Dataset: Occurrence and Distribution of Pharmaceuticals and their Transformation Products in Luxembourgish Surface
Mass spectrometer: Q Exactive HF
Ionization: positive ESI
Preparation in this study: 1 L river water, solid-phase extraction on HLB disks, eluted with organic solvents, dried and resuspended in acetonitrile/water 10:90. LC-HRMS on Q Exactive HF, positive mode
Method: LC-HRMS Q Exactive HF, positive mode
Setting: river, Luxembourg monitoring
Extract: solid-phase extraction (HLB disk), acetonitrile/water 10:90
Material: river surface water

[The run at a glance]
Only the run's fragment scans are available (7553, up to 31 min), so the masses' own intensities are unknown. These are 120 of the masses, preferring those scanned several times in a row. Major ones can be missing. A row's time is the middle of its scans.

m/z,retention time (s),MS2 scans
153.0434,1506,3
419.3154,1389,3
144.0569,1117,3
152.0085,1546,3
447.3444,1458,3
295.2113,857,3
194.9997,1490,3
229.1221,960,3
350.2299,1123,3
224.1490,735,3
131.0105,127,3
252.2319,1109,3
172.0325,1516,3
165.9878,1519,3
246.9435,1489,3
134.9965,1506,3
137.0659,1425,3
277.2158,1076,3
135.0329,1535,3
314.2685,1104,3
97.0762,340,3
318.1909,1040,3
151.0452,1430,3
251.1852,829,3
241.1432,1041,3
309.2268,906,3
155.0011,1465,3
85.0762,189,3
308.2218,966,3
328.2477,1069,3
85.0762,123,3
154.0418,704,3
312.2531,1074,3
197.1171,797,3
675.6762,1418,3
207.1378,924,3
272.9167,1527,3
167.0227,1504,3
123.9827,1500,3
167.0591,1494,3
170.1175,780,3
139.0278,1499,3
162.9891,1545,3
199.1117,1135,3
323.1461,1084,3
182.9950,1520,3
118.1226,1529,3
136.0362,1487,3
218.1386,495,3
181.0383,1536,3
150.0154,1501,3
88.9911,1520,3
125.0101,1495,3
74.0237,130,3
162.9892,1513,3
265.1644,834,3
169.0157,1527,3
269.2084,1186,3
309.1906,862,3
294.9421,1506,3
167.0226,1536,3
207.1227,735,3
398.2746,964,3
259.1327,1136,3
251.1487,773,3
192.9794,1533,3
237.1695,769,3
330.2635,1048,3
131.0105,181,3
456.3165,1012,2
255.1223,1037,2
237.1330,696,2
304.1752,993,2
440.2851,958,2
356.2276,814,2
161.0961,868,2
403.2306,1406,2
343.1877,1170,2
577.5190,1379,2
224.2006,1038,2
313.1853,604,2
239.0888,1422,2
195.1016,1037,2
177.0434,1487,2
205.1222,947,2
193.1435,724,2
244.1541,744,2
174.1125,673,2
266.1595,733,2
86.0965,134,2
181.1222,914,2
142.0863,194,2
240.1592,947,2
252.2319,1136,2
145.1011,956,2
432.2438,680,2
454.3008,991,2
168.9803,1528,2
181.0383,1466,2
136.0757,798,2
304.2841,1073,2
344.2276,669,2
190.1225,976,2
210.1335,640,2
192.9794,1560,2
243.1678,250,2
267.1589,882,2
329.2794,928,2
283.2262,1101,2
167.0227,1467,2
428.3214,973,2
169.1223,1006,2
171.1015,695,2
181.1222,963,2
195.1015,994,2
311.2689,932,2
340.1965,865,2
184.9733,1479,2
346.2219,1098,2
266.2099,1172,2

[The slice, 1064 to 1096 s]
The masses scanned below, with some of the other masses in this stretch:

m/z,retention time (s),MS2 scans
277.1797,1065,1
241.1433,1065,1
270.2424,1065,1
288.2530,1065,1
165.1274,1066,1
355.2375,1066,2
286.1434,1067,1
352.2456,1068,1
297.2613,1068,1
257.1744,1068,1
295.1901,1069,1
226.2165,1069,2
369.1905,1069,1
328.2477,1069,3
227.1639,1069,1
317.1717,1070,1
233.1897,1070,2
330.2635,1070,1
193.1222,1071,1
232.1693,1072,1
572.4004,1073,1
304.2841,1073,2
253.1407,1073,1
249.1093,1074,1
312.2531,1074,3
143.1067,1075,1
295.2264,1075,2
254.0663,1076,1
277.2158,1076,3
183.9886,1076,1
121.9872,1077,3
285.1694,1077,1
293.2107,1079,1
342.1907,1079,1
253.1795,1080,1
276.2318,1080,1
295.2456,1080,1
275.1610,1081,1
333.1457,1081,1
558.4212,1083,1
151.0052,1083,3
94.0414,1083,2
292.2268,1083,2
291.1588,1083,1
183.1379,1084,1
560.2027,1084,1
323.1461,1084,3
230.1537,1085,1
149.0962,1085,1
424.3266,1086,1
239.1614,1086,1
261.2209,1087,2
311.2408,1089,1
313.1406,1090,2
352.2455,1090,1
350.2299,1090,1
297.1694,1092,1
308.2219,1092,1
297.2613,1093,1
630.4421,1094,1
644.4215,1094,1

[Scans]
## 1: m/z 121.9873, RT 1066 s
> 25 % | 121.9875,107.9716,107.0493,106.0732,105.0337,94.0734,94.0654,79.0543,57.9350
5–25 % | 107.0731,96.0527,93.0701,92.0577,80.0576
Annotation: Likely inorganic or metal-containing ion. This scan alone may not settle the call.

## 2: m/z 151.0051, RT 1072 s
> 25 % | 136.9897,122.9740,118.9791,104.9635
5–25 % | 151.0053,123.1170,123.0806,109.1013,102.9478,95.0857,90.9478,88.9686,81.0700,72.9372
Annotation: Likely inorganic or metal-containing ion.

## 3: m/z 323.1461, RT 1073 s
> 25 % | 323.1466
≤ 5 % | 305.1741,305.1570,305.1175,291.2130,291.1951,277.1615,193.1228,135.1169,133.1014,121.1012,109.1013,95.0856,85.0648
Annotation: Ion C15H24NaO6+, likely [M+Na]+ of C15H24O6; structure open. This scan alone may not settle the call.
Peak assignments:
323.1466 = precursor
193.1228 = C12H17O2+
135.1169 = C10H15+
133.1014 = C10H13+
121.1012 = C9H13+
109.1013 = C8H13+
95.0856 = C7H11+
85.0648 = C5H9O+

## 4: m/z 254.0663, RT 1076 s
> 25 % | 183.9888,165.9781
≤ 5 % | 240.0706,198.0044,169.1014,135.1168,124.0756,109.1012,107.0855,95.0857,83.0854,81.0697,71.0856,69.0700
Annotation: Candidate ion formulas, none certain: C11H12NO6+ 0.72; C12H16NOS2+ 0.18; C9H12ClF3N3+ 0.10. The first would be C11H11NO6 as [M+H]+. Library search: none.

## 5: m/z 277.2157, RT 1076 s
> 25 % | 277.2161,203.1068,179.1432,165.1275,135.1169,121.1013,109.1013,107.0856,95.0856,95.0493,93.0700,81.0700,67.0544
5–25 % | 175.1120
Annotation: The ion is C18H29O2+. May be an in-source fragment.
Peak assignments:
277.2161 = precursor
179.1432 = C12H19O+ loss of C6H10O
175.1120 = C12H15O+
165.1275 = C11H17O+
135.1169 = C10H15+
121.1013 = C9H13+
109.1013 = C8H13+
107.0856 = C8H11+
95.0856 = C7H11+
95.0493 = C6H7O+
93.0700 = C7H9+
81.0700 = C6H9+
67.0544 = C5H7+

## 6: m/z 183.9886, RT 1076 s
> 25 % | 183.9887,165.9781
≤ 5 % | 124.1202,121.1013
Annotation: Ion C7H6NOS2+, likely [M+H]+ of C7H5NOS2; structure open.
Peak assignments:
183.9887 = precursor
165.9781 = C7H4NS2+ loss of H2O

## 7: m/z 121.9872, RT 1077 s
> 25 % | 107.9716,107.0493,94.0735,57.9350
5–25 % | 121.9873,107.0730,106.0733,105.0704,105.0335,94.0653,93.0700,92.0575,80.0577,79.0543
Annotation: Likely inorganic or metal-containing ion. This scan alone may not settle the call.

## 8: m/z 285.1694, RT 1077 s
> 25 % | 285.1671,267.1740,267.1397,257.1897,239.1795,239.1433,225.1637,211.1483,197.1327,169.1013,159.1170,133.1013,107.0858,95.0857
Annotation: Ion formula probably C15H25O5+. The call may need more than this one scan.
Peak assignments:
285.1671 = precursor
169.1013 = C13H13+
159.1170 = C12H15+
133.1013 = C10H13+
107.0858 = C8H11+
95.0857 = C7H11+

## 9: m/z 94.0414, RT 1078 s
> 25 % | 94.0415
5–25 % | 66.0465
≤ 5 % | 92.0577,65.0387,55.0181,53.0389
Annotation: Losses from the precursor: CO to 66.0465. Fragments with one fitting formula: 65.0387 C5H5+, 53.0389 C4H5+. No formula scored well. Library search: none.

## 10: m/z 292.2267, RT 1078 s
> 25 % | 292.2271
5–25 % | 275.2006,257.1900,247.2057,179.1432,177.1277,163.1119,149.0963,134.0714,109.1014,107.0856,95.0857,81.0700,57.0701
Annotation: Ion formula probably C18H30NO2+.
Peak assignments:
292.2271 = precursor
275.2006 = C18H27O2+ loss of NH3
257.1900 = C18H25O+ loss of H2O + NH3
247.2057 = C17H27O+ loss of CH3NO
179.1432 = C12H19O+
177.1277 = C12H17O+
163.1119 = C11H15O+
149.0963 = C10H13O+
109.1014 = C8H13+
107.0856 = C8H11+
95.0857 = C7H11+
81.0700 = C6H9+
57.0701 = C4H9+

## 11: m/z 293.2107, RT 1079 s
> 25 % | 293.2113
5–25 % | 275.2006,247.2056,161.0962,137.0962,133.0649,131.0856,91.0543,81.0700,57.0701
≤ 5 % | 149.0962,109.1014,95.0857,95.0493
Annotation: The ion is C18H29O3+.
Peak assignments:
293.2113 = precursor
275.2006 = C18H27O2+ loss of H2O
247.2056 = C17H27O+ loss of CH2O2
161.0962 = C11H13O+
149.0962 = C10H13O+
137.0962 = C9H13O+
133.0649 = C9H9O+
131.0856 = C10H11+
109.1014 = C8H13+
95.0857 = C7H11+
95.0493 = C6H7O+
91.0543 = C7H7+
81.0700 = C6H9+
57.0701 = C4H9+

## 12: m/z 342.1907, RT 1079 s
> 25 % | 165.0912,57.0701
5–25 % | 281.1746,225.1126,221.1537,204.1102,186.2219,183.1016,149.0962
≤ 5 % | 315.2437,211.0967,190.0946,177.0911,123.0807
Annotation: Ion C17H28NO6+, likely [M+NH4]+ of C17H24O6; structure open.
Peak assignments:
281.1746 = C16H25O4+ loss of CH3NO2
225.1126 = C12H17O4+
221.1537 = C14H21O2+
211.0967 = C11H15O4+
183.1016 = C10H15O3+
165.0912 = C10H13O2+
149.0962 = C10H13O+
123.0807 = C8H11O+
57.0701 = C4H9+

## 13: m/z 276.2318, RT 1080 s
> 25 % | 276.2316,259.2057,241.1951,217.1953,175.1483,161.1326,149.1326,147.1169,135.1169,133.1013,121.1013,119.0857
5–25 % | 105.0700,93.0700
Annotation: The ion is C18H30NO+.
Peak assignments:
276.2316 = precursor
259.2057 = C18H27O+ loss of NH3
241.1951 = C18H25+ loss of H2O + NH3
217.1953 = C16H25+ loss of C2H5NO
175.1483 = C13H19+
161.1326 = C12H17+
149.1326 = C11H17+
147.1169 = C11H15+
135.1169 = C10H15+
133.1013 = C10H13+
121.1013 = C9H13+
119.0857 = C9H11+
105.0700 = C8H9+
93.0700 = C7H9+

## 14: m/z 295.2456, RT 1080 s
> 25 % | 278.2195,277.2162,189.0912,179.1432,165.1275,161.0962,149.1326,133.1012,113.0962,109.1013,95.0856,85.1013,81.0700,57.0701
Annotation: The ion is C18H32NO2+. What was isolated is the M+1 isotope of that ion.

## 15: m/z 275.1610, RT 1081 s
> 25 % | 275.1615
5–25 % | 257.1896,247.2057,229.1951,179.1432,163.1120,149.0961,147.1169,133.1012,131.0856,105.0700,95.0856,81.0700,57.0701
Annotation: Ion formula probably C15H24NaO3+. Another ion of the same compound would help confirm this.
Peak assignments:
275.1615 = precursor
179.1432 = C12H19O+ loss of C3H5NaO2
163.1120 = C11H15O+
149.0961 = C10H13O+
147.1169 = C11H15+
133.1012 = C10H13+
131.0856 = C10H11+
105.0700 = C8H9+
95.0856 = C7H11+
81.0700 = C6H9+
57.0701 = C4H9+

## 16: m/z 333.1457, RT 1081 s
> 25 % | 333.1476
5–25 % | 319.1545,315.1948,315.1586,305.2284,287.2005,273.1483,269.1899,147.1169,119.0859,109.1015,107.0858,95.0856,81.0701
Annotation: Ion formula probably C17H26KO4+.
Peak assignments:
333.1476 = precursor
147.1169 = C11H15+
119.0859 = C9H11+
109.1015 = C8H13+
107.0858 = C8H11+
95.0856 = C7H11+
81.0701 = C6H9+

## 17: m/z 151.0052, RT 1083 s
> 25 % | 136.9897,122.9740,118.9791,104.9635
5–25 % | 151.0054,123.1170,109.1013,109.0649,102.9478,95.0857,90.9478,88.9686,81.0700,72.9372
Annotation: Likely inorganic or metal-containing ion.

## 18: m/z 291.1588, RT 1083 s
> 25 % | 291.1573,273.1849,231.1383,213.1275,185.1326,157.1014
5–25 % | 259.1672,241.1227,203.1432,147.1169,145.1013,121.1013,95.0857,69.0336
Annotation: Losses from the precursor: C2H4O2 to 231.1383, C6H10O4 to 145.1013. Fragments with one fitting formula: 157.1014 C12H13+, 147.1169 C11H15+, 145.1013 C11H13+, 121.1013 C9H13+, 95.0857 C7H11+, 69.0336 C4H5O+. No formula scored well. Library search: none.

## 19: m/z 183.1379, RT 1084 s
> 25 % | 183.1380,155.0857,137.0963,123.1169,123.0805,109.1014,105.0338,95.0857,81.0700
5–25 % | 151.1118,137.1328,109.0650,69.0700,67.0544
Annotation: Ion C11H19O2+, likely [M+H]+ of C11H18O2; structure open.
Peak assignments:
183.1380 = precursor
151.1118 = C10H15O+ loss of CH4O
137.1328 = C10H17+ loss of CH2O2
137.0963 = C9H13O+ loss of C2H6O
123.1169 = C9H15+ loss of C2H4O2
123.0805 = C8H11O+ loss of C3H8O
109.1014 = C8H13+ loss of C3H6O2
109.0650 = C7H9O+ loss of C4H10O
95.0857 = C7H11+ loss of C4H8O2
81.0700 = C6H9+
69.0700 = C5H9+
67.0544 = C5H7+

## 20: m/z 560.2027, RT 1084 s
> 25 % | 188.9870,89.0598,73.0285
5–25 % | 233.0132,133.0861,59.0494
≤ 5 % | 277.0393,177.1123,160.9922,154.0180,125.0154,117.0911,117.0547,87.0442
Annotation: Fragments with one fitting formula: 133.0861 C6H13O3+, 89.0598 C4H9O2+, 73.0285 C3H5O2+, 59.0494 C3H7O+. Often a marker: 89.0598 (polyethylene glycol unit); isomers are possible. Candidate ion formulas, none certain: C21H40NO12P2+ 0.33. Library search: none.

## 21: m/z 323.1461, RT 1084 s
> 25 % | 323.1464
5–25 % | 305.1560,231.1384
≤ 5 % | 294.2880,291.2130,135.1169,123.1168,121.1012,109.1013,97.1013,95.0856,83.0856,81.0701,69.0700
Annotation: Ion C15H24NaO6+, likely [M+Na]+ of C15H24O6; structure open. This scan alone may not settle the call.
Peak assignments:
323.1464 = precursor
231.1384 = C15H19O2+
135.1169 = C10H15+
123.1168 = C9H15+
121.1012 = C9H13+
109.1013 = C8H13+
97.1013 = C7H13+
95.0856 = C7H11+
83.0856 = C6H11+
81.0701 = C6H9+
69.0700 = C5H9+

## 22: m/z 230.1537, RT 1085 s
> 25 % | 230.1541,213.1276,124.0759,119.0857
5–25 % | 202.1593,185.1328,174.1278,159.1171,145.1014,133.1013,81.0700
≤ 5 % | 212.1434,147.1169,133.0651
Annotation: Ion C15H20NO+, likely [M+H]+ of C15H19NO; structure open.
Peak assignments:
230.1541 = precursor
213.1276 = C15H17O+ loss of NH3
212.1434 = C15H18N+ loss of H2O
202.1593 = C14H20N+ loss of CO
185.1328 = C14H17+ loss of CH3NO
174.1278 = C12H16N+ loss of C3H4O
159.1171 = C12H15+ loss of C3H5NO
147.1169 = C11H15+ loss of C4H5NO
145.1014 = C11H13+ loss of C4H7NO
133.1013 = C10H13+ loss of C5H7NO
133.0651 = C9H9O+ loss of C6H11N
124.0759 = C7H10NO+
119.0857 = C9H11+
81.0700 = C6H9+

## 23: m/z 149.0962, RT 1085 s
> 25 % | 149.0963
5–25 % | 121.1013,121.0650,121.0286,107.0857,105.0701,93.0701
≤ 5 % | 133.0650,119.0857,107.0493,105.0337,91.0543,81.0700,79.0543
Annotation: The ion is C10H13O+.
Peak assignments:
149.0963 = precursor
133.0650 = C9H9O+ loss of CH4
121.1013 = C9H13+ loss of CO
121.0650 = C8H9O+ loss of C2H4
119.0857 = C9H11+ loss of CH2O
107.0857 = C8H11+ loss of C2H2O
107.0493 = C7H7O+ loss of C3H6
105.0701 = C8H9+ loss of C2H4O
105.0337 = C7H5O+ loss of C3H8
93.0701 = C7H9+ loss of C3H4O
91.0543 = C7H7+ loss of C3H6O
81.0700 = C6H9+ loss of C4H4O
79.0543 = C6H7+ loss of C4H6O

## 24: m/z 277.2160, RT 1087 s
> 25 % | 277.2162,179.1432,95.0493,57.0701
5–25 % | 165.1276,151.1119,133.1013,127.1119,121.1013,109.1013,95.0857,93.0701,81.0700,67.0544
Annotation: The ion is C18H29O2+.
Peak assignments:
277.2162 = precursor
179.1432 = C12H19O+ loss of C6H10O
165.1276 = C11H17O+
151.1119 = C10H15O+
133.1013 = C10H13+
127.1119 = C8H15O+
121.1013 = C9H13+
109.1013 = C8H13+
95.0857 = C7H11+
95.0493 = C6H7O+
93.0701 = C7H9+
81.0700 = C6H9+
67.0544 = C5H7+
57.0701 = C4H9+

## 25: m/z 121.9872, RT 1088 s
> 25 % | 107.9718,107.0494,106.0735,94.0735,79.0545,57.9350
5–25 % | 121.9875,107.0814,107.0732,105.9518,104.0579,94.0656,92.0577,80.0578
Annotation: Likely inorganic or metal-containing ion. This scan alone may not settle the call.

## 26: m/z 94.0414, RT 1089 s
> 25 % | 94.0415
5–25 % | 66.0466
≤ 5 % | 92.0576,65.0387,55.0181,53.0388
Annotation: Losses from the precursor: CO to 66.0466. Fragments with one fitting formula: 65.0387 C5H5+, 53.0388 C4H5+. No formula scored well. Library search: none.

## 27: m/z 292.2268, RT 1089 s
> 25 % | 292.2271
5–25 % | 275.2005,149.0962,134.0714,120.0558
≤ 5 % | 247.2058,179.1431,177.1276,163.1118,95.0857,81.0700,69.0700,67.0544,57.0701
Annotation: Ion formula probably C18H30NO2+. This scan alone may not settle the call.
Chance of each structure for C18H26O2 [M+NH4]+:
Nandrolone, CC12CCC3C4CCC(=O)C=C4CCC3C1CCC2O (13%)
not listed (87%)
Peak assignments:
292.2271 = precursor
275.2005 = C18H27O2+ loss of NH3
247.2058 = C17H27O+ loss of CH3NO
179.1431 = C12H19O+
177.1276 = C12H17O+
163.1118 = C11H15O+
149.0962 = C10H13O+
95.0857 = C7H11+
81.0700 = C6H9+
69.0700 = C5H9+
67.0544 = C5H7+
57.0701 = C4H9+

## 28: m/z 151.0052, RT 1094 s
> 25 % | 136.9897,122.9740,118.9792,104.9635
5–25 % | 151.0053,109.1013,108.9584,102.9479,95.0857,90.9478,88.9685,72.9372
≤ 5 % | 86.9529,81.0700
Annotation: Likely inorganic or metal-containing ion.

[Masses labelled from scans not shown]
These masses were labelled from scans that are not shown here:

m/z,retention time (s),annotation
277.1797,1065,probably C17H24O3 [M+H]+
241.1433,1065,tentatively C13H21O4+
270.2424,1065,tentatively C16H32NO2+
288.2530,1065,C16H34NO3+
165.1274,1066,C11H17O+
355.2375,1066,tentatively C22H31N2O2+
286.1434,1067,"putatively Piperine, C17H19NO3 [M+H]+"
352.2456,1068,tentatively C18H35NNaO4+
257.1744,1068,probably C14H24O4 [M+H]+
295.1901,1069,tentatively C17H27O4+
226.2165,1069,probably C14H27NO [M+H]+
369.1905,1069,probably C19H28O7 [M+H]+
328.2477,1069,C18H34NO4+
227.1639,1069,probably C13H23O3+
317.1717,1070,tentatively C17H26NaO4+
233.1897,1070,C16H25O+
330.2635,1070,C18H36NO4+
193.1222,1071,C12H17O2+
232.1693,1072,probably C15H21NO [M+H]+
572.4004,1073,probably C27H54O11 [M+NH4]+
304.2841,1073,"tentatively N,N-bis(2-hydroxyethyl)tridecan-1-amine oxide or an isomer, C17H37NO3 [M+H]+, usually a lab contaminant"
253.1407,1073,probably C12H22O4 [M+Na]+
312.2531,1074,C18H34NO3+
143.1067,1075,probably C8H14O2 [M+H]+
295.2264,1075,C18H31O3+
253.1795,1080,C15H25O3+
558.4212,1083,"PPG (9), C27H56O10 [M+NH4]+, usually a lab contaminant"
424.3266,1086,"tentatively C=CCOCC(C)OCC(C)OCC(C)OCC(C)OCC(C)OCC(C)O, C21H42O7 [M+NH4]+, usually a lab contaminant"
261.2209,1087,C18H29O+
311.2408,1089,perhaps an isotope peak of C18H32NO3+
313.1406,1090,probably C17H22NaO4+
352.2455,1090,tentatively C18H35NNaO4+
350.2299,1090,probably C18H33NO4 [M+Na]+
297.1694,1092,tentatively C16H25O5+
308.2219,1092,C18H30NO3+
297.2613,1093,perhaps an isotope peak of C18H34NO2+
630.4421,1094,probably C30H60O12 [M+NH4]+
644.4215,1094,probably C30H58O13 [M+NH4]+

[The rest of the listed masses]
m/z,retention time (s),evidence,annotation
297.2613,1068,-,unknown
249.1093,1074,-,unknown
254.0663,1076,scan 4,unknown
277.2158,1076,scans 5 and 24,C18H29O2+
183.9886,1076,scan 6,probably C7H5NOS2 [M+H]+
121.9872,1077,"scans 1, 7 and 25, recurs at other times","probably an inorganic or metal-containing ion (perhaps background, or a peak's tail)"
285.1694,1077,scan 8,tentatively C15H25O5+
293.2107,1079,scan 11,C18H29O3+
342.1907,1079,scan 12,probably C17H24O6 [M+NH4]+
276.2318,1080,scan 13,C18H30NO+
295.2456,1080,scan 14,perhaps an isotope peak of C18H32NO2+
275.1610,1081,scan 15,tentatively C15H24NaO3+
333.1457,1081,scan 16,tentatively C17H26KO4+
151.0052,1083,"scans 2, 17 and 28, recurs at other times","probably an inorganic or metal-containing ion (perhaps background, or a peak's tail)"
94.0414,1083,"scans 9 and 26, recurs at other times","unknown (perhaps background, or a peak's tail)"
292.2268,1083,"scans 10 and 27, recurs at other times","tentatively C18H30NO2+ (perhaps background, or a peak's tail)"
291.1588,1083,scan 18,unknown
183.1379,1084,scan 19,probably C11H18O2 [M+H]+
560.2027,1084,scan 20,unknown
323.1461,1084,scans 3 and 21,probably C15H24O6 [M+Na]+
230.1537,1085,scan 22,probably C15H19NO [M+H]+
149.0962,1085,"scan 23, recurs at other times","C10H13O+ (perhaps background, or a peak's tail)"
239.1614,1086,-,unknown